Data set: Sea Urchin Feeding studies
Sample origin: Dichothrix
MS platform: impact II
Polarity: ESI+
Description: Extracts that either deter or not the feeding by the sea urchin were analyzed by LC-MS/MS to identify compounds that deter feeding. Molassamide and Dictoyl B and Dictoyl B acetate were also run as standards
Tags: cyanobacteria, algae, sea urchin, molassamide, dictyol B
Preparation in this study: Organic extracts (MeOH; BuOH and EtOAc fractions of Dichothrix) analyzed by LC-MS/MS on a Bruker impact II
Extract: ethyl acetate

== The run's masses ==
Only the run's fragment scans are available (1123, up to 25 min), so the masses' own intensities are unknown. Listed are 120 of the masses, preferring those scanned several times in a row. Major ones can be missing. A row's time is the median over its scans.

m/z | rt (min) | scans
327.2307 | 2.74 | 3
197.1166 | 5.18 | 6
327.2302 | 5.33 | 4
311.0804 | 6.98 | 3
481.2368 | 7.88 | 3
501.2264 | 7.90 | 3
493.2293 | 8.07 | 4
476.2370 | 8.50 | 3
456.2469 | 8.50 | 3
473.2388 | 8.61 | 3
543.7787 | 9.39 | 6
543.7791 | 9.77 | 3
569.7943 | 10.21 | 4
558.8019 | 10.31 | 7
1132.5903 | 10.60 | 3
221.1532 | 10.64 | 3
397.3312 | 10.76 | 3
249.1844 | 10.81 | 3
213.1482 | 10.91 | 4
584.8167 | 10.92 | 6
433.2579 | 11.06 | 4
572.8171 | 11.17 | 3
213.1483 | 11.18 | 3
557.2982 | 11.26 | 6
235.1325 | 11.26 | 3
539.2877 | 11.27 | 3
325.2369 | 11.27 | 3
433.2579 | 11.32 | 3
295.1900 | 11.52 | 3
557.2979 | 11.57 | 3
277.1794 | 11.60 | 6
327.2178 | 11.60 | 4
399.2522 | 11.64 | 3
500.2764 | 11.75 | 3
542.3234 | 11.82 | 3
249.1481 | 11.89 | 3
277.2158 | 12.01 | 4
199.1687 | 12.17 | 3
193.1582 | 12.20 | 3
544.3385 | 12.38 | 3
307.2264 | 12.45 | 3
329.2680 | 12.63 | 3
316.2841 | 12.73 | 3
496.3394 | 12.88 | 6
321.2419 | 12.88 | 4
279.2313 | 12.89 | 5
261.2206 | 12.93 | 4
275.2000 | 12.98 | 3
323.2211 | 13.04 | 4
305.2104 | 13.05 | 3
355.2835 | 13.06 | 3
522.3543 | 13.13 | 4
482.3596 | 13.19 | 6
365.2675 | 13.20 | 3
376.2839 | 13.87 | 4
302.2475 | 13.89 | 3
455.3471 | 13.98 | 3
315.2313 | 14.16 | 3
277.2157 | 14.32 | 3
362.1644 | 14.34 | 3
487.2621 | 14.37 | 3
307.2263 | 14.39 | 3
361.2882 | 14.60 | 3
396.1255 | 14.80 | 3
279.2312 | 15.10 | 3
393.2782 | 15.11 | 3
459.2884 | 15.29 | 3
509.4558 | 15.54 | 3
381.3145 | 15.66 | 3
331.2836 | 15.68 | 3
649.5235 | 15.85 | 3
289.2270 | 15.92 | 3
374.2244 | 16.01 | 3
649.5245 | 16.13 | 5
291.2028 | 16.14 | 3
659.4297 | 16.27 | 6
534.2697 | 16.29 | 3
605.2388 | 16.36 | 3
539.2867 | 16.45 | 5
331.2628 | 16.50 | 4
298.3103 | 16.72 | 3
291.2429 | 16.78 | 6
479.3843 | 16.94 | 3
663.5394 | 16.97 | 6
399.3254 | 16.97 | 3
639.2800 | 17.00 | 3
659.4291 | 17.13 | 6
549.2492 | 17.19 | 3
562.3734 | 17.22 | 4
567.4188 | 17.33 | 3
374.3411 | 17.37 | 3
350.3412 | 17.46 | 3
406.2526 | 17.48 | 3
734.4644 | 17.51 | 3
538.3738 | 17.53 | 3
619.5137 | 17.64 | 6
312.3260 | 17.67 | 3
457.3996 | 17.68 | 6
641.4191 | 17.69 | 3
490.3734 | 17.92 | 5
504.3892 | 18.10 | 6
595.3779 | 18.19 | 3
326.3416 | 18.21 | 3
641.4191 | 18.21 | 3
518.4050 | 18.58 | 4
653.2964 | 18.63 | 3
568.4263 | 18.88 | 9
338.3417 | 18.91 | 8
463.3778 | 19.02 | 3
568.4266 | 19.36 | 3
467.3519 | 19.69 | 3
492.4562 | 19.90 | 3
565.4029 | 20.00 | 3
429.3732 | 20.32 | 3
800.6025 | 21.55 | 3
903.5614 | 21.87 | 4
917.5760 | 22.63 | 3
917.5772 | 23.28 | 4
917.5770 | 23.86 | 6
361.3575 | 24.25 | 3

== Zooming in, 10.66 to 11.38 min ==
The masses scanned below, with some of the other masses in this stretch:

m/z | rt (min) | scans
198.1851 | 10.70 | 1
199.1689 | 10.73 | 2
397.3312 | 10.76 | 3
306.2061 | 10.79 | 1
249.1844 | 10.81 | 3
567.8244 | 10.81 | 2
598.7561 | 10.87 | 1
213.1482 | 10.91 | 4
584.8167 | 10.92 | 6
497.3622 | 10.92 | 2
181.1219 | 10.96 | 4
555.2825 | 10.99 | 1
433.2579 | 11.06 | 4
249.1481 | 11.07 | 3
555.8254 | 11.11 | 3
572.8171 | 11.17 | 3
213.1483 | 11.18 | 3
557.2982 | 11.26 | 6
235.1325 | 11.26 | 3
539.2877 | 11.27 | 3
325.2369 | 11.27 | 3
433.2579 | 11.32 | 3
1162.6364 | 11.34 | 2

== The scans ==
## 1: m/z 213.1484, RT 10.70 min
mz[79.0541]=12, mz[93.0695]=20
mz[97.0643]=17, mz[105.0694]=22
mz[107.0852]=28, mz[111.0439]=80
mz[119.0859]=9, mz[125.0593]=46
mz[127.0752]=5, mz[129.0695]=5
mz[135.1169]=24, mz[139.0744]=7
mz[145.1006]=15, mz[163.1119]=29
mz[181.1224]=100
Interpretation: Composition C12H21O3+; not identified further. (p = 1.00).
Assigned peaks: 79.0541 = C6H7+; 93.0695 = C7H9+; 97.0643 = C6H9O+; 105.0694 = C8H9+; 107.0852 = C8H11+; 111.0439 = C6H7O2+; 119.0859 = C9H11+; 125.0593 = C7H9O2+ (C5H12O lost); 127.0752 = C7H11O2+ (C5H10O lost); 129.0695 = C10H9+; 135.1169 = C10H15+ (C2H6O3 lost); 139.0744 = C8H11O2+ (C4H10O lost); 145.1006 = C11H13+; 163.1119 = C11H15O+; 181.1224 = C11H17O2+ (CH4O lost)

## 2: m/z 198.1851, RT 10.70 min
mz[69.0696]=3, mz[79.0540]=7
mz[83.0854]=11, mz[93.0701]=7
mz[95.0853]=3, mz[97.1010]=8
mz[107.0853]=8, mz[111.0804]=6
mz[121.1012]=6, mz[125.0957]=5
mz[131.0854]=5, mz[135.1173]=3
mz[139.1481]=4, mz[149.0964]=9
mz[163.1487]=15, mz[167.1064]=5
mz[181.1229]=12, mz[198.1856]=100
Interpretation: Composition C12H24NO+; not identified further. (p = 0.91).
Assigned peaks: 69.0696 = C5H9+; 79.0540 = C6H7+; 83.0854 = C6H11+; 93.0701 = C7H9+; 95.0853 = C7H11+; 97.1010 = C7H13+; 107.0853 = C8H11+; 111.0804 = C7H11O+ (C5H13N lost); 121.1012 = C9H13+; 125.0957 = C8H13O+ (C4H11N lost); 135.1173 = C10H15+; 139.1481 = C10H19+ (C2H5NO lost); 198.1856 = C12H24NO+ (precursor)

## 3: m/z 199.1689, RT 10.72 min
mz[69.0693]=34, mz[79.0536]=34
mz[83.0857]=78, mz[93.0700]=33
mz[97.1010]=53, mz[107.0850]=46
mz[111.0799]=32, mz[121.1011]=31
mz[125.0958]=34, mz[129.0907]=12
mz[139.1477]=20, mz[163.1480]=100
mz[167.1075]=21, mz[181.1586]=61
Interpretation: [M+H]+ of C12H22O2. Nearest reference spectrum 5-Dodecanolide, C1(=O)CCCC(CCCCCCC)O1; the fit is partial, so an isomer is as likely. Compound class: Organoheterocyclic compounds > Lactones.
Assigned peaks: 69.0693 = C5H9+; 79.0536 = C6H7+; 83.0857 = C6H11+; 93.0700 = C7H9+; 97.1010 = C7H13+; 107.0850 = C8H11+; 111.0799 = C7H11O+ (C5H12O lost); 121.1011 = C9H13+; 125.0958 = C8H13O+ (C4H10O lost); 139.1477 = C10H19+ (C2H4O2 lost); 163.1480 = C12H19+ (2 H2O lost); 181.1586 = C12H21O+ (H2O lost)

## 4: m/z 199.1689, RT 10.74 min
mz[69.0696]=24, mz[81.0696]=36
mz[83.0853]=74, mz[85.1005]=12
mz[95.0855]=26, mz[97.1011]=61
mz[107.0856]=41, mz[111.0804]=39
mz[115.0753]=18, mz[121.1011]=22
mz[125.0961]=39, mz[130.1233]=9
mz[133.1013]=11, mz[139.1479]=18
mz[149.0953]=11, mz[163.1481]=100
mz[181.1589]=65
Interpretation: Composition C12H23O2+; not identified further. (p = 1.00). Class: Lactones.
Assigned peaks: 69.0696 = C5H9+; 81.0696 = C6H9+; 83.0853 = C6H11+; 85.1005 = C6H13+; 95.0855 = C7H11+; 97.1011 = C7H13+; 107.0856 = C8H11+; 111.0804 = C7H11O+ (C5H12O lost); 115.0753 = C6H11O2+ (C6H12 lost); 121.1011 = C9H13+; 125.0961 = C8H13O+ (C4H10O lost); 133.1013 = C10H13+; 139.1479 = C10H19+ (C2H4O2 lost); 163.1481 = C12H19+ (2 H2O lost); 181.1589 = C12H21O+ (H2O lost)

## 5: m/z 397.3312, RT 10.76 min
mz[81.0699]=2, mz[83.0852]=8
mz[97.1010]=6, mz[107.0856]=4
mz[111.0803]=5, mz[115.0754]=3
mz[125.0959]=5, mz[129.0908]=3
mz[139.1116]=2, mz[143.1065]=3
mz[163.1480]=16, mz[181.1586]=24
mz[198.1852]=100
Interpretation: Tentative composition C24H45O4+. This ion alone may not settle the call. Much of the strong signal is not assigned to this ion.

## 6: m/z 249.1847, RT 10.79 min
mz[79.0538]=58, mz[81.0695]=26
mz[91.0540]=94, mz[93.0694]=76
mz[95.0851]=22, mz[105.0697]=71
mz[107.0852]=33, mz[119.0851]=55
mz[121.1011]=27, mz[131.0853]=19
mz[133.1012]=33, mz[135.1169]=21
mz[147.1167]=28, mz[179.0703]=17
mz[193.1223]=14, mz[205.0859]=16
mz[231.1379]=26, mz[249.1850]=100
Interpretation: Composition C16H25O2+; not identified further. (p = 1.00).
Assigned peaks: 79.0538 = C6H7+; 81.0695 = C6H9+; 91.0540 = C7H7+; 93.0694 = C7H9+; 95.0851 = C7H11+; 105.0697 = C8H9+; 107.0852 = C8H11+; 119.0851 = C9H11+; 121.1011 = C9H13+; 131.0853 = C10H11+; 133.1012 = C10H13+; 135.1169 = C10H15+; 147.1167 = C11H15+; 193.1223 = C12H17O2+ (C4H8 lost); 249.1850 = C16H25O2+ (precursor)

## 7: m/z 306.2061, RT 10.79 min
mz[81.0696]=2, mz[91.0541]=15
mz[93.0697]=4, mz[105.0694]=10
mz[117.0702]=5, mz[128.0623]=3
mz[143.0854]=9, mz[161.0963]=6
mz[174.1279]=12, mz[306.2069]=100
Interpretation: Composition C18H28NO3+; not identified further. (p = 0.99).
Assigned peaks: 81.0696 = C6H9+; 91.0541 = C7H7+; 93.0697 = C7H9+; 105.0694 = C8H9+; 117.0702 = C9H9+; 128.0623 = C10H8+•; 143.0854 = C11H11+; 161.0963 = C11H13O+; 174.1279 = C12H16N+; 306.2069 = C18H28NO3+ (precursor)
Possible structures for C18H27NO3 [M+H]+ (probability): COC1CCC2CC3C4C=CC(O)C5OC1C2C45CCN3C 23%; Preubetain E, CN1C(CCCCCC(=O)O)CC(O)C1Cc1ccccc1 4%; COC1=CCC2C3CC4CCC(O)C5OC1C2(CCN3C)C45 4%; other 69%

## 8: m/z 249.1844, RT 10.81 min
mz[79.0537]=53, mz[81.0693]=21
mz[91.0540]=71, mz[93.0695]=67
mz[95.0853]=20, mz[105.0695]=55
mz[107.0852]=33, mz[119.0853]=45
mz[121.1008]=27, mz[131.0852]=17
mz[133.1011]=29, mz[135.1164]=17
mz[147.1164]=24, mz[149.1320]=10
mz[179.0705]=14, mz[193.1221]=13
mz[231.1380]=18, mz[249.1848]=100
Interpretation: Composition C16H25O2+; not identified further. (p = 1.00).
Assigned peaks: 79.0537 = C6H7+; 81.0693 = C6H9+; 91.0540 = C7H7+; 93.0695 = C7H9+; 95.0853 = C7H11+; 105.0695 = C8H9+; 107.0852 = C8H11+; 119.0853 = C9H11+; 121.1008 = C9H13+; 131.0852 = C10H11+; 133.1011 = C10H13+; 135.1164 = C10H15+; 147.1164 = C11H15+; 149.1320 = C11H17+; 193.1221 = C12H17O2+ (C4H8 lost); 249.1848 = C16H25O2+ (precursor)

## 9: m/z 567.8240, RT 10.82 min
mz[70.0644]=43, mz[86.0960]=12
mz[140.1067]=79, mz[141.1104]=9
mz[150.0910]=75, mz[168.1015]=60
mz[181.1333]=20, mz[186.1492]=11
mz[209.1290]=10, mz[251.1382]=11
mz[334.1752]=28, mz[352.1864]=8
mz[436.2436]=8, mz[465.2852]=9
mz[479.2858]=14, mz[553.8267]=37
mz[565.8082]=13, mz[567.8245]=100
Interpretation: Small ions: 150.0910 C9H12NO+, 140.1067 C8H14NO+, 86.0960 C5H12N+, 70.0644 C4H8N+.

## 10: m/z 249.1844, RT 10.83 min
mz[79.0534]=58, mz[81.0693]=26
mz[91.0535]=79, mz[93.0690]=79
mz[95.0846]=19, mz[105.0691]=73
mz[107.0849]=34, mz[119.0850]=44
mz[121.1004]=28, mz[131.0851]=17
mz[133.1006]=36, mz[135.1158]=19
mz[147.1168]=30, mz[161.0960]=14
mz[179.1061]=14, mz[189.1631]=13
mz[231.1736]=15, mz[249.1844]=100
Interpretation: Composition C16H25O2+; not identified further. (p = 1.00).
Assigned peaks: 79.0534 = C6H7+; 81.0693 = C6H9+; 91.0535 = C7H7+; 93.0690 = C7H9+; 95.0846 = C7H11+; 105.0691 = C8H9+; 107.0849 = C8H11+; 119.0850 = C9H11+; 121.1004 = C9H13+; 131.0851 = C10H11+; 133.1006 = C10H13+; 135.1158 = C10H15+; 147.1168 = C11H15+; 161.0960 = C11H13O+ (C5H12O lost); 179.1061 = C11H15O2+ (C5H10 lost); 189.1631 = C14H21+ (C2H4O2 lost); 231.1736 = C16H23O+ (H2O lost); 249.1844 = C16H25O2+ (precursor)

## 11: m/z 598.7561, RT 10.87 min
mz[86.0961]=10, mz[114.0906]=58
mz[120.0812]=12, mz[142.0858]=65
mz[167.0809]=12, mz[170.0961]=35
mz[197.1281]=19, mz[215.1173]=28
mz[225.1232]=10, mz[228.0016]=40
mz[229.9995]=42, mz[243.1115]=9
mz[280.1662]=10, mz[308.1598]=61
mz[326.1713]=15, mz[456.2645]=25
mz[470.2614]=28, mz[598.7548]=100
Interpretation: Small ions: 170.0961 C12H12N+, 167.0809 C8H11N2O2+, 142.0858 C7H12NO2+, 86.0961 C5H12N+.

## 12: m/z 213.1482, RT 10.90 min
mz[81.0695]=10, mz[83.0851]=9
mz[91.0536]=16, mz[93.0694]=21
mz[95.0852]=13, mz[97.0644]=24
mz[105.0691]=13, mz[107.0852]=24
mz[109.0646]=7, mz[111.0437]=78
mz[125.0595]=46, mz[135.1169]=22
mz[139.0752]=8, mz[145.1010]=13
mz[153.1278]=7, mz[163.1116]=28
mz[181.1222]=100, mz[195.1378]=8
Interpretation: Composition C12H21O3+; not identified further. (p = 1.00).
Assigned peaks: 81.0695 = C6H9+; 83.0851 = C6H11+; 91.0536 = C7H7+; 93.0694 = C7H9+; 95.0852 = C7H11+; 97.0644 = C6H9O+; 105.0691 = C8H9+; 107.0852 = C8H11+; 109.0646 = C7H9O+; 111.0437 = C6H7O2+; 125.0595 = C7H9O2+ (C5H12O lost); 135.1169 = C10H15+ (C2H6O3 lost); 139.0752 = C8H11O2+ (C4H10O lost); 145.1010 = C11H13+; 153.1278 = C10H17O+ (C2H4O2 lost); 163.1116 = C11H15O+; 181.1222 = C11H17O2+ (CH4O lost); 195.1378 = C12H19O2+ (H2O lost)

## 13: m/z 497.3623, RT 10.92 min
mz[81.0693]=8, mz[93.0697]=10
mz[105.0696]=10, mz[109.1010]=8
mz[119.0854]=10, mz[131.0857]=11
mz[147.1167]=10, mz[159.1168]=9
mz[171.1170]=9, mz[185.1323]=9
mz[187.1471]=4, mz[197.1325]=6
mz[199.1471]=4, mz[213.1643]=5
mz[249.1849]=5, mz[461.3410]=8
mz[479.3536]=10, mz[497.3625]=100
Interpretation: Composition C32H49O4+; not identified further. (p = 0.99). Class: Prenol lipids.
Assigned peaks: 81.0693 = C6H9+; 93.0697 = C7H9+; 105.0696 = C8H9+; 109.1010 = C8H13+; 119.0854 = C9H11+; 131.0857 = C10H11+; 147.1167 = C11H15+; 159.1168 = C12H15+; 171.1170 = C13H15+; 185.1323 = C14H17+; 187.1471 = C14H19+; 197.1325 = C15H17+; 199.1471 = C15H19+; 249.1849 = C16H25O2+; 461.3410 = C32H45O2+ (2 H2O lost); 497.3625 = C32H49O4+ (precursor)

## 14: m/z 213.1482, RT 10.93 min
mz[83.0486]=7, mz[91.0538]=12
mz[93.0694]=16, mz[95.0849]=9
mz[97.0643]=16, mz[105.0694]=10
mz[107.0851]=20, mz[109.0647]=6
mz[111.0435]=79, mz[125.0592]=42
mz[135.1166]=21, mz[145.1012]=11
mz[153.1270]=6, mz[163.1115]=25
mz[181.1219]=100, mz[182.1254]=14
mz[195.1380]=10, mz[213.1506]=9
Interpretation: Composition C12H21O3+; not identified further. (p = 1.00).
Assigned peaks: 83.0486 = C5H7O+; 91.0538 = C7H7+; 93.0694 = C7H9+; 95.0849 = C7H11+; 97.0643 = C6H9O+; 105.0694 = C8H9+; 107.0851 = C8H11+; 109.0647 = C7H9O+; 111.0435 = C6H7O2+; 125.0592 = C7H9O2+ (C5H12O lost); 135.1166 = C10H15+ (C2H6O3 lost); 145.1012 = C11H13+; 153.1270 = C10H17O+ (C2H4O2 lost); 163.1115 = C11H15O+; 181.1219 = C11H17O2+ (CH4O lost); 195.1380 = C12H19O2+ (H2O lost)

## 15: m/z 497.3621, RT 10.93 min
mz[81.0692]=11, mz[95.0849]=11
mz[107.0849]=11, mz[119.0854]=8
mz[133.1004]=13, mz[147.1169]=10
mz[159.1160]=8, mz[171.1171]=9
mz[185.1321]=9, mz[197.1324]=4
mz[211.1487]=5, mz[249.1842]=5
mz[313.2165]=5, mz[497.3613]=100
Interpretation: Composition C32H49O4+; not identified further. (p = 0.99). Class: Prenol lipids.
Assigned peaks: 81.0692 = C6H9+; 95.0849 = C7H11+; 107.0849 = C8H11+; 119.0854 = C9H11+; 133.1004 = C10H13+; 147.1169 = C11H15+; 159.1160 = C12H15+; 171.1171 = C13H15+; 185.1321 = C14H17+; 197.1324 = C15H17+; 249.1842 = C16H25O2+; 313.2165 = C21H29O2+; 497.3613 = C32H49O4+ (precursor)
Possible structures (probability): 3-O-Acetyl-16alpha-hydroxytrametenolic acid, CC(=O)OC1CCC2(C)C3=C(CCC2C1(C)C)C1(C)CC(O)C(C(CCC=C(C)C)C(=O)O)C1(C)CC3 as [M+H-H2O]+ 5%; Poricoic Acid HM, C=C(CCC(C(=O)O)C1C(O)CC2(C)C3=C(CCC12C)C(C)(CCC(=O)OC)C(C(=C)C)CC3)C(C)C as [M+H-H2O]+ 5%; CC(=O)OC(C1CC(C)C2C(O1)C(O)C1(C)C3CCC4C(C)(C)C(O)CCC45CC35CCC21C)C(C)(C)O as [M+H-2H2O]+ 4%; other 86%

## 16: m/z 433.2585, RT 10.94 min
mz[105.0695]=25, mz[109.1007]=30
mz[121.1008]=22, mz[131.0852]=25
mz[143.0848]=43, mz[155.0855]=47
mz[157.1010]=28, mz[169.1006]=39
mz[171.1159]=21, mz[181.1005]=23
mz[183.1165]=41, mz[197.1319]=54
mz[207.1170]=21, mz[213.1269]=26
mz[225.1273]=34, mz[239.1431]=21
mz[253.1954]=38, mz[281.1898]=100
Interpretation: Composition C25H37O6+; not identified further. (p = 1.00).
Assigned peaks: 105.0695 = C8H9+; 109.1007 = C8H13+; 121.1008 = C9H13+; 131.0852 = C10H11+; 143.0848 = C11H11+; 155.0855 = C12H11+; 157.1010 = C12H13+; 169.1006 = C13H13+; 171.1159 = C13H15+; 181.1005 = C14H13+; 183.1165 = C14H15+; 197.1319 = C15H17+; 207.1170 = C16H15+; 213.1269 = C15H17O+; 225.1273 = C16H17O+; 239.1431 = C17H19O+; 281.1898 = C20H25O+

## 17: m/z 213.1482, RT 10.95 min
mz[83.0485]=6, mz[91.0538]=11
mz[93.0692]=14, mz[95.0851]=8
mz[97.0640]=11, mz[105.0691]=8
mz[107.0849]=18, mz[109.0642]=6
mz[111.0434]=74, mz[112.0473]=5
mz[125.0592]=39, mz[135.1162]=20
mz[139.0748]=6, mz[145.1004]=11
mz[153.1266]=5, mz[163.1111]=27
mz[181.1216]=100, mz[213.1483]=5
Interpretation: Ion C12H21O3+, likely [M+H]+ of C12H20O3; structure open. (p = 0.93).
Assigned peaks: 83.0485 = C5H7O+; 91.0538 = C7H7+; 93.0692 = C7H9+; 95.0851 = C7H11+; 97.0640 = C6H9O+; 105.0691 = C8H9+; 107.0849 = C8H11+; 109.0642 = C7H9O+; 111.0434 = C6H7O2+; 125.0592 = C7H9O2+ (C5H12O lost); 135.1162 = C10H15+ (C2H6O3 lost); 139.0748 = C8H11O2+ (C4H10O lost); 145.1004 = C11H13+; 153.1266 = C10H17O+ (C2H4O2 lost); 163.1111 = C11H15O+; 181.1216 = C11H17O2+ (CH4O lost); 213.1483 = C12H21O3+ (precursor)

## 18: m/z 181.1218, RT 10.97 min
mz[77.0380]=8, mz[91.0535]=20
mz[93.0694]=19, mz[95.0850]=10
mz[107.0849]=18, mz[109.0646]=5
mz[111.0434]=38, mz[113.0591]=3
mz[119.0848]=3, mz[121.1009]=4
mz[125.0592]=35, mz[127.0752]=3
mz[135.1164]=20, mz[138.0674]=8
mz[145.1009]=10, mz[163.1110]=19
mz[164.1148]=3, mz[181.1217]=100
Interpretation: Composition C11H17O2+; not identified further. (p = 1.00).
Assigned peaks: 77.0380 = C6H5+; 91.0535 = C7H7+ (C4H10O2 lost); 93.0694 = C7H9+ (C4H8O2 lost); 95.0850 = C7H11+ (C4H6O2 lost); 107.0849 = C8H11+ (C3H6O2 lost); 109.0646 = C7H9O+ (C4H8O lost); 111.0434 = C6H7O2+ (C5H10 lost); 113.0591 = C6H9O2+ (C5H8 lost); 119.0848 = C9H11+ (C2H6O2 lost); 121.1009 = C9H13+ (C2H4O2 lost); 125.0592 = C7H9O2+ (C4H8 lost); 127.0752 = C7H11O2+ (C4H6 lost); 135.1164 = C10H15+ (CH2O2 lost); 138.0674 = C8H10O2+•; 145.1009 = C11H13+ (2 H2O lost); 163.1110 = C11H15O+ (H2O lost); 181.1217 = C11H17O2+ (precursor)

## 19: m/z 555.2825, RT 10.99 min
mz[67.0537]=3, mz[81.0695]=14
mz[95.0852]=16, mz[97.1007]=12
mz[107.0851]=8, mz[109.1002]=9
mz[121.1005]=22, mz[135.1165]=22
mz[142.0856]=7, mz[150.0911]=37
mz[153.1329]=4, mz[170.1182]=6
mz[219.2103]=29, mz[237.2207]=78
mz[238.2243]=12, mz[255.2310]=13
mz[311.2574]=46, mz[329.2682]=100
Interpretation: Ion C25H47O11S+, likely [M+H]+ of C25H46O11S; structure open. (p = 0.81). Class: Glycerolipids.
Assigned peaks: 81.0695 = C6H9+; 95.0852 = C7H11+; 97.1007 = C7H13+; 107.0851 = C8H11+; 109.1002 = C8H13+; 121.1005 = C9H13+; 135.1165 = C10H15+; 219.2103 = C16H27+; 237.2207 = C16H29O+; 255.2310 = C16H31O2+; 311.2574 = C19H35O3+; 329.2682 = C19H37O4+

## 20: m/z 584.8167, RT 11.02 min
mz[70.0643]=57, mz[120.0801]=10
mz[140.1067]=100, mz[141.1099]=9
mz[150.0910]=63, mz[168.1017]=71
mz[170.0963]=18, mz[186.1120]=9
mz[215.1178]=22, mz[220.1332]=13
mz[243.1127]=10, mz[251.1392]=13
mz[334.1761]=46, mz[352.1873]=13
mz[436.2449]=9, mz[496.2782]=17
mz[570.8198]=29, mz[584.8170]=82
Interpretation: Small ions: 170.0963 C12H12N+, 168.1017 C9H14NO2+, 150.0910 C9H12NO+, 140.1067 C8H14NO+, 120.0801 C8H10N+, 70.0643 C4H8N+.

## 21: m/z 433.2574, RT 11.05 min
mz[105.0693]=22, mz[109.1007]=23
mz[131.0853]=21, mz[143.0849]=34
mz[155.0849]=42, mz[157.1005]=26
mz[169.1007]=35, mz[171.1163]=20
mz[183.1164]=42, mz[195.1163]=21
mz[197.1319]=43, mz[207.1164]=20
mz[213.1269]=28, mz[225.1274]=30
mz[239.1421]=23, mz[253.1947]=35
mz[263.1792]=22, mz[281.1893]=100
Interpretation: Composition C25H37O6+; not identified further. (p = 1.00).
Assigned peaks: 105.0693 = C8H9+; 109.1007 = C8H13+; 131.0853 = C10H11+; 143.0849 = C11H11+; 155.0849 = C12H11+; 157.1005 = C12H13+; 169.1007 = C13H13+; 171.1163 = C13H15+; 183.1164 = C14H15+; 195.1163 = C15H15+; 197.1319 = C15H17+; 207.1164 = C16H15+; 213.1269 = C15H17O+; 225.1274 = C16H17O+; 239.1421 = C17H19O+; 253.1947 = C19H25+; 281.1893 = C20H25O+

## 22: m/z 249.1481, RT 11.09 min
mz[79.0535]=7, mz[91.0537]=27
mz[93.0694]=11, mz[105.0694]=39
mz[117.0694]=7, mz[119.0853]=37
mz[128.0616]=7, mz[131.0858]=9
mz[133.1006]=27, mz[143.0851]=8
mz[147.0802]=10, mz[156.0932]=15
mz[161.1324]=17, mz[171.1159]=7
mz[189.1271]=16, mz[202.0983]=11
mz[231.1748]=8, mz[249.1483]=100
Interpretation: Composition C15H21O3+; not identified further. (p = 1.00).
Assigned peaks: 79.0535 = C6H7+; 91.0537 = C7H7+; 93.0694 = C7H9+; 105.0694 = C8H9+; 117.0694 = C9H9+; 119.0853 = C9H11+; 128.0616 = C10H8+•; 131.0858 = C10H11+; 133.1006 = C10H13+; 143.0851 = C11H11+; 147.0802 = C10H11O+; 156.0932 = C12H12+•; 161.1324 = C12H17+ (C3H4O3 lost); 171.1159 = C13H15+ (C2H6O3 lost); 189.1271 = C13H17O+ (C2H4O2 lost); 202.0983 = C13H14O2+•; 249.1483 = C15H21O3+ (precursor)

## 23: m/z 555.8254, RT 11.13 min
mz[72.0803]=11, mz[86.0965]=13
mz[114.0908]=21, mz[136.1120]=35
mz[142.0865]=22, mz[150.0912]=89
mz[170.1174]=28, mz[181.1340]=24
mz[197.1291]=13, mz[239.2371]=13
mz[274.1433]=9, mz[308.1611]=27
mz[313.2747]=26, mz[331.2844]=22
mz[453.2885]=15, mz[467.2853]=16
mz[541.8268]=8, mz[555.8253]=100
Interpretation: Small ions: 170.1174 C9H16NO2+, 150.0912 C9H12NO+, 142.0865 C7H12NO2+, 136.1120 C9H14N+, 114.0908 C6H12NO+, 86.0965 C5H12N+, 72.0803 C4H10N+.

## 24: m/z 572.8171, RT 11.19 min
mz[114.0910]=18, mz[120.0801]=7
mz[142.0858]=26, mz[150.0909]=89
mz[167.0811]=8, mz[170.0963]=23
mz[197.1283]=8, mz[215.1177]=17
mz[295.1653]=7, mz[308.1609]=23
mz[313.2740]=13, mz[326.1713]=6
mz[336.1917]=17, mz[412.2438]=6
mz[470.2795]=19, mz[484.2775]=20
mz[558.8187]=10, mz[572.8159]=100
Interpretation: Small ions: 170.0963 C12H12N+, 167.0811 C8H11N2O2+, 150.0909 C9H12NO+, 142.0858 C7H12NO2+, 120.0801 C8H10N+, 114.0910 C6H12NO+.

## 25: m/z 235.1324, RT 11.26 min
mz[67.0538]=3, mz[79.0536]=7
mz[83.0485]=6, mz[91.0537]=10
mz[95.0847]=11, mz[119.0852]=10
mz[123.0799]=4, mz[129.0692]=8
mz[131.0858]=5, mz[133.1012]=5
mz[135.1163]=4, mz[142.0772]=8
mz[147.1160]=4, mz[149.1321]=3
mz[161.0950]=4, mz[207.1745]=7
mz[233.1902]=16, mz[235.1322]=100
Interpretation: Composition C14H19O3+; not identified further. (p = 0.99).
Assigned peaks: 67.0538 = C5H7+; 79.0536 = C6H7+; 83.0485 = C5H7O+; 91.0537 = C7H7+; 95.0847 = C7H11+; 119.0852 = C9H11+; 123.0799 = C8H11O+; 129.0692 = C10H9+; 131.0858 = C10H11+; 133.1012 = C10H13+; 135.1163 = C10H15+; 142.0772 = C11H10+•; 147.1160 = C11H15+ (C3H4O3 lost); 149.1321 = C11H17+ (C3H2O3 lost); 161.0950 = C11H13O+ (C3H6O2 lost); 235.1322 = C14H19O3+ (precursor)

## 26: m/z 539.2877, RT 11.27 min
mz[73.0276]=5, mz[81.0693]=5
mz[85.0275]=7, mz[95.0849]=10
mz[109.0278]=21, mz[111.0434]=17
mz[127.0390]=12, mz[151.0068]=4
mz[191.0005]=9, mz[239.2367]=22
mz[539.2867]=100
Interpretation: Composition C25H47O10S+; not identified further. This ion alone may not settle the call. (p = 0.94).
Assigned peaks: 73.0276 = C3H5O2+; 81.0693 = C6H9+; 85.0275 = C4H5O2+; 95.0849 = C7H11+; 109.0278 = C6H5O2+; 111.0434 = C6H7O2+; 127.0390 = C6H7O3+; 191.0005 = C6H7O5S+; 239.2367 = C16H31O+; 539.2867 = C25H47O10S+ (precursor)

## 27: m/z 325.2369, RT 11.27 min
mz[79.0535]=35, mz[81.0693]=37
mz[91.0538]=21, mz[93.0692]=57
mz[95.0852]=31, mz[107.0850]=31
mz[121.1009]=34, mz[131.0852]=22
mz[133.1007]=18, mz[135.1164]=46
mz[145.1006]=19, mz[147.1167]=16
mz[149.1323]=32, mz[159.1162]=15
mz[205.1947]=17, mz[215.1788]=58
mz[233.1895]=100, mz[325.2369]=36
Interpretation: Composition C19H33O4+; not identified further. (p = 1.00).
Assigned peaks: 79.0535 = C6H7+; 81.0693 = C6H9+; 91.0538 = C7H7+; 93.0692 = C7H9+; 95.0852 = C7H11+; 107.0850 = C8H11+; 121.1009 = C9H13+; 131.0852 = C10H11+; 133.1007 = C10H13+; 135.1164 = C10H15+; 145.1006 = C11H13+; 147.1167 = C11H15+; 149.1323 = C11H17+; 159.1162 = C12H15+; 205.1947 = C15H25+; 215.1788 = C16H23+; 233.1895 = C16H25O+ (C3H8O3 lost); 325.2369 = C19H33O4+ (precursor)

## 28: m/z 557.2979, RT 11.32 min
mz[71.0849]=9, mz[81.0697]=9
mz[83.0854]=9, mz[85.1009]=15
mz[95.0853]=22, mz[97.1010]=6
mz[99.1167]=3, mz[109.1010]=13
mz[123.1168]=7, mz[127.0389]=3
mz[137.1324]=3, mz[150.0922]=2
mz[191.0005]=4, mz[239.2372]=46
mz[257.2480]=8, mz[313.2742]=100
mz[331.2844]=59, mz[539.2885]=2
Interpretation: Composition C25H49O11S+; not identified further. (p = 0.99). Class: Glycerolipids.
Assigned peaks: 71.0849 = C5H11+; 81.0697 = C6H9+; 83.0854 = C6H11+; 85.1009 = C6H13+; 95.0853 = C7H11+; 97.1010 = C7H13+; 109.1010 = C8H13+; 123.1168 = C9H15+; 239.2372 = C16H31O+; 331.2844 = C19H39O4+

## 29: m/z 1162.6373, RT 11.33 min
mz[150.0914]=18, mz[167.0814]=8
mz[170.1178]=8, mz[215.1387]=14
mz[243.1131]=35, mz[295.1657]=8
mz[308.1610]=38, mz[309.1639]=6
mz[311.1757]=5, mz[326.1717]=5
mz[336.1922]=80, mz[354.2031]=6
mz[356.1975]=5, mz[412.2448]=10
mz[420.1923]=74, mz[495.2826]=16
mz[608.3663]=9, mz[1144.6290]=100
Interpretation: Losses from the precursor: H2O to 1144.6290. Small ions: 167.0814 C8H11N2O2+, 150.0914 C9H12NO+.

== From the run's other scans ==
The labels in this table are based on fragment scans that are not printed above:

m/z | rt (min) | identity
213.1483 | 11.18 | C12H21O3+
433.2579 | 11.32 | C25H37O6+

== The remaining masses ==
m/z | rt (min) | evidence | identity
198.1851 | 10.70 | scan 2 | C12H24NO+
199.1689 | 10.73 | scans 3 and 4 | tentatively 5-Dodecanolide or an isomer, C12H22O2 [M+H]+
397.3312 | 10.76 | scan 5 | tentatively C24H45O4+ (the spectrum may be mixed)
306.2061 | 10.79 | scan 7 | C18H28NO3+
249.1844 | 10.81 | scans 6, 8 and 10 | C16H25O2+
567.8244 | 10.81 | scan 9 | unlabelled
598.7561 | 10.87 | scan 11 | unlabelled
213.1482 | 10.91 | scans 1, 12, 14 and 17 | probably C12H20O3 [M+H]+
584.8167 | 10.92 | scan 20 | unlabelled
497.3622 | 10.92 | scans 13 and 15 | C32H49O4+
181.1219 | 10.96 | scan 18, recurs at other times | C11H17O2+ (perhaps background, or a peak's tail)
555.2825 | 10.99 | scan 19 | probably C25H46O11S [M+H]+
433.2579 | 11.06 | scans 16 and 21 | C25H37O6+
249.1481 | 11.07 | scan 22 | C15H21O3+
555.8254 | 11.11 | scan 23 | unlabelled
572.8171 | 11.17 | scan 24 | unlabelled
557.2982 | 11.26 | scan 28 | C25H49O11S+
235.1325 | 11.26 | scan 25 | C14H19O3+
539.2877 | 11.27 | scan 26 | probably C25H47O10S+
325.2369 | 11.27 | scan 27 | C19H33O4+
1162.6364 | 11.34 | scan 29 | unlabelled